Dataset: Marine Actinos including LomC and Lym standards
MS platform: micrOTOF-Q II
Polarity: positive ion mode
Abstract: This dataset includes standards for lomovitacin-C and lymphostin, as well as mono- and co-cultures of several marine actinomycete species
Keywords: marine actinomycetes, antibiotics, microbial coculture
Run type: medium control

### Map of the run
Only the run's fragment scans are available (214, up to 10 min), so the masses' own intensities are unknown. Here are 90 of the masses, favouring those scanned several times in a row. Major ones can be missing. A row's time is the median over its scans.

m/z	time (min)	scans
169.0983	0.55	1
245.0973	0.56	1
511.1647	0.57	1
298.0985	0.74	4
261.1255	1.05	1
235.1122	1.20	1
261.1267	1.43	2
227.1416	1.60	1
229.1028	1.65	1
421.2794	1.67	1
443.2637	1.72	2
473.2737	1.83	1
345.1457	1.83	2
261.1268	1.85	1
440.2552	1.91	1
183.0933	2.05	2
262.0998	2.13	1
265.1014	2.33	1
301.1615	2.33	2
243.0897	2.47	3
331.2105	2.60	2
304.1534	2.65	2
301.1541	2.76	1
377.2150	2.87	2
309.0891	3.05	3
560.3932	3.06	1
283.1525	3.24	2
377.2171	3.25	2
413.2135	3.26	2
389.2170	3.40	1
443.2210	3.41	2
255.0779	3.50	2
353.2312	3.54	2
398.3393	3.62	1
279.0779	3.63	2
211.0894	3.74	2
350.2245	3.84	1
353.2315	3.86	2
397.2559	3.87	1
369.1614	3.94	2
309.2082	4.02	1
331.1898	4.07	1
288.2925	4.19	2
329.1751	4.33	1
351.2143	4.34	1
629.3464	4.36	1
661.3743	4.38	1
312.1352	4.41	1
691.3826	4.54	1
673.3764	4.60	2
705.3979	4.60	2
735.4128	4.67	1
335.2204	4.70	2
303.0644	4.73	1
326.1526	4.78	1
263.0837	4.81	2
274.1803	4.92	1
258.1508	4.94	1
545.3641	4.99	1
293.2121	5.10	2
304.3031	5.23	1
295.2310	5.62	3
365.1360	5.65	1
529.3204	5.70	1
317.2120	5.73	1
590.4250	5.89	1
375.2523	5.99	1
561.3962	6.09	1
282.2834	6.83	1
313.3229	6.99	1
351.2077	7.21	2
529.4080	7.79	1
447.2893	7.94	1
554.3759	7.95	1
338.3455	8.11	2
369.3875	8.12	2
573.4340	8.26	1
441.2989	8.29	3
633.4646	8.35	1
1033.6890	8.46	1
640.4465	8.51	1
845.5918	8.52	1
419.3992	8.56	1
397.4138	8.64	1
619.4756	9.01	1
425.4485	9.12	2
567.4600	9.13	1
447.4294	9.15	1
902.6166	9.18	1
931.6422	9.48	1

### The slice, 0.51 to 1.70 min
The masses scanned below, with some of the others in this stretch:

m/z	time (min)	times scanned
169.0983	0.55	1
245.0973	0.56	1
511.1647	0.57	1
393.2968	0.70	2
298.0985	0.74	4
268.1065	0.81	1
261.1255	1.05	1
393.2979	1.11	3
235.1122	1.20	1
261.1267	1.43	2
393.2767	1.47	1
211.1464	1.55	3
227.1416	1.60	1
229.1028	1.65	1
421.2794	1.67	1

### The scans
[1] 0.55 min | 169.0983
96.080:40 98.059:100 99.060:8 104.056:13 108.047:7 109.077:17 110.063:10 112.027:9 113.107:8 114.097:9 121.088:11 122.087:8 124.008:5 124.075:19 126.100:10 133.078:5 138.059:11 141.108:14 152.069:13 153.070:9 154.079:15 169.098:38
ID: Ion C8H13N2O2+, likely [M+H]+ of C8H12N2O2; structure open.
Candidates for C8H12N2O2 [M+H]+, with the chance of each: 53% Cyclo(-Ala-Pro), CC1N=C(O)C2CCCN2C1=O | 9% 3-methyl-6-propan-2-ylidenepiperazine-2,5-dione, CC(C)=C1NC(=O)C(C)NC1=O | 3% CC1C(=O)NC(=O)C2CCCN12 | 35% none of these
Annotated peaks: 169.098 C8H13N2O2+ precursor | 152.069 C8H10NO2+ (loss of NH3) | 133.078 C8H9N2+ (loss of 2 H2O) | 124.075 C7H10NO+ (loss of CH3NO) | 113.107 C6H13N2+ (loss of C2O2) | 109.077 C6H9N2+ (loss of C2H4O2) | 98.059 C5H8NO+ (loss of C3H5NO) | 96.080 C6H10N+ (loss of C2H3NO2)

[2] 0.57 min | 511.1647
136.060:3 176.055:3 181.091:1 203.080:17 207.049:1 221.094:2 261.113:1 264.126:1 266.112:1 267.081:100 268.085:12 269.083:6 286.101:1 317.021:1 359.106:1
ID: Tentative composition C20H32N4NaO6S2+. Class: Carboxylic acids and derivatives.

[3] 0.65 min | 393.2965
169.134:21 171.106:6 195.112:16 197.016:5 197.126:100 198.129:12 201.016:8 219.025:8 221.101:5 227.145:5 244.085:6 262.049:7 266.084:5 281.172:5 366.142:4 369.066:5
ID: Tentative composition C22H42NaO4+. Another ion of the same compound would help confirm this. Much of the strong signal is not assigned to this ion.

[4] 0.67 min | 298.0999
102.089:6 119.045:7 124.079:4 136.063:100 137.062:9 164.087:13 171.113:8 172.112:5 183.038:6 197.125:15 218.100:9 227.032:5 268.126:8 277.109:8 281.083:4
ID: Tentatively 5'-methylthioadenosine, CSCC1OC(n2cnc3c(N)ncnc32)C(O)C1O (C11H15N5O3S, [M+H]+). This scan alone may not settle the call.
Candidates for C11H15N5O3S [M+H]+, with the chance of each: 65% 5'-methylthioadenosine, CSCC1OC(n2cnc3c(N)ncnc32)C(O)C1O | 35% none of these
Annotated peaks: 171.113 C8H15N2O2+ (loss of C3HN3OS) | 137.062 C5H13O2S+ (loss of C6H3N5O) | 136.063 C5H6N5+ (loss of C6H10O3S) | 119.045 C3H7N2O3+ (loss of C8H9N3S)

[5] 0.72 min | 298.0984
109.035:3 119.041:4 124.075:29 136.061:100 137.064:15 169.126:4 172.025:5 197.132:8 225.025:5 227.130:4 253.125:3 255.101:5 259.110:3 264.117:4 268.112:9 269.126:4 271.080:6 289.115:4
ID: Ion C11H16N5O3S+, likely [M+H]+ of C11H15N5O3S; structure open. This scan alone may not settle the call.
Candidates for C11H15N5O3S [M+H]+, with the chance of each: 14% 5'-methylthioadenosine, CSCC1OC(n2cnc3c(N)ncnc32)C(O)C1O | 8% CSC1C(O)C(CO)OC1n1cnc2c(N)ncnc21 | 4% CC1(n2cnc3c(N)ncnc32)OC(CO)C(O)C1S | 3% 2-(6-aminopurin-9-yl)-5-(1-sulfanylethyl)oxolane-3,4-diol, CC(S)C1OC(n2cnc3c(N)ncnc32)C(O)C1O | 3% 2-(6-aminopurin-9-yl)-5-(2-sulfanylethyl)oxolane-3,4-diol, Nc1ncnc2c1ncn2C1OC(CCS)C(O)C1O | 68% none of these
Annotated peaks: 136.061 C5H6N5+ (loss of C6H10O3S)

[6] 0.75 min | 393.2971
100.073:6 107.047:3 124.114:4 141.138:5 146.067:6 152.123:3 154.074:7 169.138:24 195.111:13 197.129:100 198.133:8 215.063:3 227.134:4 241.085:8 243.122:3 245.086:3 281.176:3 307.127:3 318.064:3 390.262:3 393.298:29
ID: Tentative composition C22H42NaO4+. Another ion of the same compound would help confirm this.

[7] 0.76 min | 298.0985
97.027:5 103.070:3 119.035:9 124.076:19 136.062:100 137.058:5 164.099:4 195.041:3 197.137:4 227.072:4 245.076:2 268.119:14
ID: [M+H]+ of C11H15N5O3S, probably 5'-methylthioadenosine, CSCC1OC(n2cnc3c(N)ncnc32)C(O)C1O. Class: 5'-deoxyribonucleosides.
Candidates for C11H15N5O3S [M+H]+, with the chance of each: 84% 5'-methylthioadenosine, CSCC1OC(n2cnc3c(N)ncnc32)C(O)C1O | 16% none of these
Annotated peaks: 136.062 C5H6N5+ protonated adenine | 124.076 C7H10NO+ (loss of C4H6N4O2S) | 119.035 C5H3N4+ (loss of C6H13NO3S)

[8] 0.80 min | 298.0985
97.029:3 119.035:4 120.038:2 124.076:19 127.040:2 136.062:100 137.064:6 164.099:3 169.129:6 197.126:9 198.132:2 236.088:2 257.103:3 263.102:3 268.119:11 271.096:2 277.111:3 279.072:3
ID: Ion C11H16N5O3S+, likely [M+H]+ of C11H15N5O3S; structure open. Class: 5'-deoxyribonucleosides.
Candidates for C11H15N5O3S [M+H]+, with the chance of each: 18% 5'-methylthioadenosine, CSCC1OC(n2cnc3c(N)ncnc32)C(O)C1O | 10% CSC1C(O)C(CO)OC1n1cnc2c(N)ncnc21 | 5% CC1(n2cnc3c(N)ncnc32)OC(CO)C(O)C1S | 4% 2-(6-aminopurin-9-yl)-5-(1-sulfanylethyl)oxolane-3,4-diol, CC(S)C1OC(n2cnc3c(N)ncnc32)C(O)C1O | 3% 2-(6-aminopurin-9-yl)-5-(2-sulfanylethyl)oxolane-3,4-diol, Nc1ncnc2c1ncn2C1OC(CCS)C(O)C1O | 60% none of these
Annotated peaks: 136.062 C5H6N5+ (loss of C6H10O3S) | 124.076 C7H10NO+ (loss of C4H6N4O2S)

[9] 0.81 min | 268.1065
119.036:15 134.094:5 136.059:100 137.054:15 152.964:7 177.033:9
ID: Ion C10H14N5O4+, likely [M+H]+ of C10H13N5O4; structure open. Class: Purine nucleosides.
Annotated peaks: 119.036 C5H3N4+ (loss of C5H11NO4)

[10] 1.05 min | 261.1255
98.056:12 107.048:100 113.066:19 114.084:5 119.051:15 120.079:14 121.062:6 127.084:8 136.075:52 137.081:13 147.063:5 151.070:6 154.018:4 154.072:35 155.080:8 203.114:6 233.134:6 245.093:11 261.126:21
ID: Formula C14H16N2O3, ion [M+H]+. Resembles cyclo(tyrosyl-prolyl) (O=C1C(Cc2ccc(O)cc2)N=C(O)C2CCCN12) but not peak for peak; possibly an isomer. Compound class: Organic acids and derivatives / Carboxylic acids and derivatives.
Annotated peaks: 261.126 C14H17N2O3+ precursor | 155.080 C7H11N2O2+ (loss of C7H6O) | 136.075 C8H10NO+ (loss of C6H7NO2) | 119.051 C8H7O+ (loss of C6H10N2O2) | 107.048 C7H7O+ (loss of C7H10N2O2)

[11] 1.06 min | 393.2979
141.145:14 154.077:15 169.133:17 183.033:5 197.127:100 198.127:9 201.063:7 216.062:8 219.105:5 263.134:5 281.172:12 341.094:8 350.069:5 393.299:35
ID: Ranked ion formulas (unconfirmed): C19H41N2O6+, score 0.12. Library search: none.

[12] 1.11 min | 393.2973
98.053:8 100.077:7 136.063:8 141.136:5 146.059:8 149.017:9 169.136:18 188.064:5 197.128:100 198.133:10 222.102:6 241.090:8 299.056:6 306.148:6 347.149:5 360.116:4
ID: Tentative composition C22H42NaO4+. Another ion of the same compound would help confirm this.

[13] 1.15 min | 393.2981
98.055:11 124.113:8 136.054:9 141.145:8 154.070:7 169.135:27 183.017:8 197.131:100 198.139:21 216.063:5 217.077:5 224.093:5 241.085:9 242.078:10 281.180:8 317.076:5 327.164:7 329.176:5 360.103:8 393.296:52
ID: Ion C22H42NaO4+, likely [M+Na]+ of C22H42O4; structure open. Another ion of the same compound would help confirm this.

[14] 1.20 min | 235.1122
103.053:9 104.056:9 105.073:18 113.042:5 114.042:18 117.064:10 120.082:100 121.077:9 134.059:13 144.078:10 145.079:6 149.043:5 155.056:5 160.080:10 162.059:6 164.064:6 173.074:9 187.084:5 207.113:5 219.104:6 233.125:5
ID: Ion C12H15N2O3+, likely [M+H]+ of C12H14N2O3; structure open. Class: Carboxylic acids and derivatives. This scan alone may not settle the call.
Candidates for C12H14N2O3 [M+H]+, with the chance of each: 35% CYCLO(-PHE-SER), O=C1NC(Cc2ccccc2)C(=O)NC1CO | 5% 6-benzyl-3-hydroxy-3-methylpiperazine-2,5-dione, CC1(O)NC(=O)C(Cc2ccccc2)NC1=O | 60% none of these
Annotated peaks: 207.113 C11H15N2O2+ (loss of CO) | 134.059 C8H8NO+ (loss of C4H7NO2) | 121.077 C7H9N2+ (loss of C5H6O3) | 120.082 C8H10N+ (loss of C4H5NO3) | 103.053 C8H7+ (loss of C4H8N2O3)

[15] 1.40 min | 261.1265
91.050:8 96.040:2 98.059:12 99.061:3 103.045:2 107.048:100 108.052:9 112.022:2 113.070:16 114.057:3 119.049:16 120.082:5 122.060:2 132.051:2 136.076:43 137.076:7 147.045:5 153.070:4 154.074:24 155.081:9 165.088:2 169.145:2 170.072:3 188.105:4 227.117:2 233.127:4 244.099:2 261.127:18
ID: [M+H]+ of C14H16N2O3; probably cyclo(tyrosyl-prolyl), O=C1NC(Cc2ccc(O)cc2)C(=O)N2CCCC12 or a near isomer. Class: Carboxylic acids and derivatives.
Annotated peaks: 233.127 C13H17N2O2+ (loss of CO) | 188.105 C12H14NO+ (loss of C2H3NO2) | 155.081 C7H11N2O2+ (loss of C7H6O) | 147.045 C9H7O2+ (loss of C5H10N2O) | 136.076 C8H10NO+ (loss of C6H7NO2) | 120.082 C8H10N+ (loss of C6H7NO3) | 119.049 C8H7O+ (loss of C6H10N2O2) | 113.070 C5H9N2O+ (loss of C9H8O2) | 107.048 C7H7O+ (loss of C7H10N2O2) | 98.059 C5H8NO+ (loss of C9H9NO2) | 91.050 C2H7N2O2+ (loss of C12H10O)

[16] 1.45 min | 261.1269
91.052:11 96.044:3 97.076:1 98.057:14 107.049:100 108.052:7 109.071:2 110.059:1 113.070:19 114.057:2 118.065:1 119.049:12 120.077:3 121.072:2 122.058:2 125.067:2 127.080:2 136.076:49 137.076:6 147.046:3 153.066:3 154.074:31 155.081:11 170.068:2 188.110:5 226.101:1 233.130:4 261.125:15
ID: cyclo(tyrosyl-prolyl), O=C1NC(Cc2ccc(O)cc2)C(=O)N2CCCC12 or a close isomer (C14H16N2O3, [M+H]+). Class: Carboxylic acids and derivatives.
Annotated peaks: 261.125 C14H17N2O3+ precursor | 155.081 C7H11N2O2+ (loss of C7H6O) | 136.076 C8H10NO+ (loss of C6H7NO2) | 119.049 C8H7O+ (loss of C6H10N2O2) | 113.070 C5H9N2O+ (loss of C9H8O2) | 107.049 C7H7O+ (loss of C7H10N2O2) | 91.052 C2H7N2O2+ (loss of C12H10O)

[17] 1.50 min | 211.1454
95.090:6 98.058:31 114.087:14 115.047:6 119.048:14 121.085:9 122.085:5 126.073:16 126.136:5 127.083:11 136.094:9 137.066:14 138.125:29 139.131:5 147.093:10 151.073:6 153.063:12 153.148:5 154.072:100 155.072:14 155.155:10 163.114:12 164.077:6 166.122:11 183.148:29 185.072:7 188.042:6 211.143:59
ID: Tentative composition C11H19N2O2+. Much of the strong signal is not assigned to this ion.

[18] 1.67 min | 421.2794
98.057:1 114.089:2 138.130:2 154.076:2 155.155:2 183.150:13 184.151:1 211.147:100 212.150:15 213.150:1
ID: Composition C22H37N4O4+; not identified further. Class: Carboxylic acids and derivatives.
Annotated peaks: 211.147 C16H19+ | 183.150 C10H19N2O+

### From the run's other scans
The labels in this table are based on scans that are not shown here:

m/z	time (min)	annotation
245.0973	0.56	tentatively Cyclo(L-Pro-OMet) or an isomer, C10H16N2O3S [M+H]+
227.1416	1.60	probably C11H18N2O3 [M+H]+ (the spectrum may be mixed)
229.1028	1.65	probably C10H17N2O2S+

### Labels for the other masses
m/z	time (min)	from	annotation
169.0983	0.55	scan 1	probably C8H12N2O2 [M+H]+
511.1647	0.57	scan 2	tentatively C20H32N4NaO6S2+
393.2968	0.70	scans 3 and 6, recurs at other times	tentatively C22H42NaO4+ (the spectrum may be mixed) (perhaps background, or a peak's tail)
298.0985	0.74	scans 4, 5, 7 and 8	likely 5'-methylthioadenosine, C11H15N5O3S [M+H]+
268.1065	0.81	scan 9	probably C10H13N5O4 [M+H]+
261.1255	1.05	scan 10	tentatively cyclo(tyrosyl-prolyl) or an isomer, C14H16N2O3 [M+H]+
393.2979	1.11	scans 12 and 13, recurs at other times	probably C22H42O4 [M+Na]+ (perhaps background, or a peak's tail)
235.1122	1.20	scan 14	probably C12H14N2O3 [M+H]+
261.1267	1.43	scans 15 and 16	likely cyclo(tyrosyl-prolyl) or an isomer, C14H16N2O3 [M+H]+
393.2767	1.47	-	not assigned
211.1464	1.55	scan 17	tentatively C11H19N2O2+ (the spectrum may be mixed)
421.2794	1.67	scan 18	C22H37N4O4+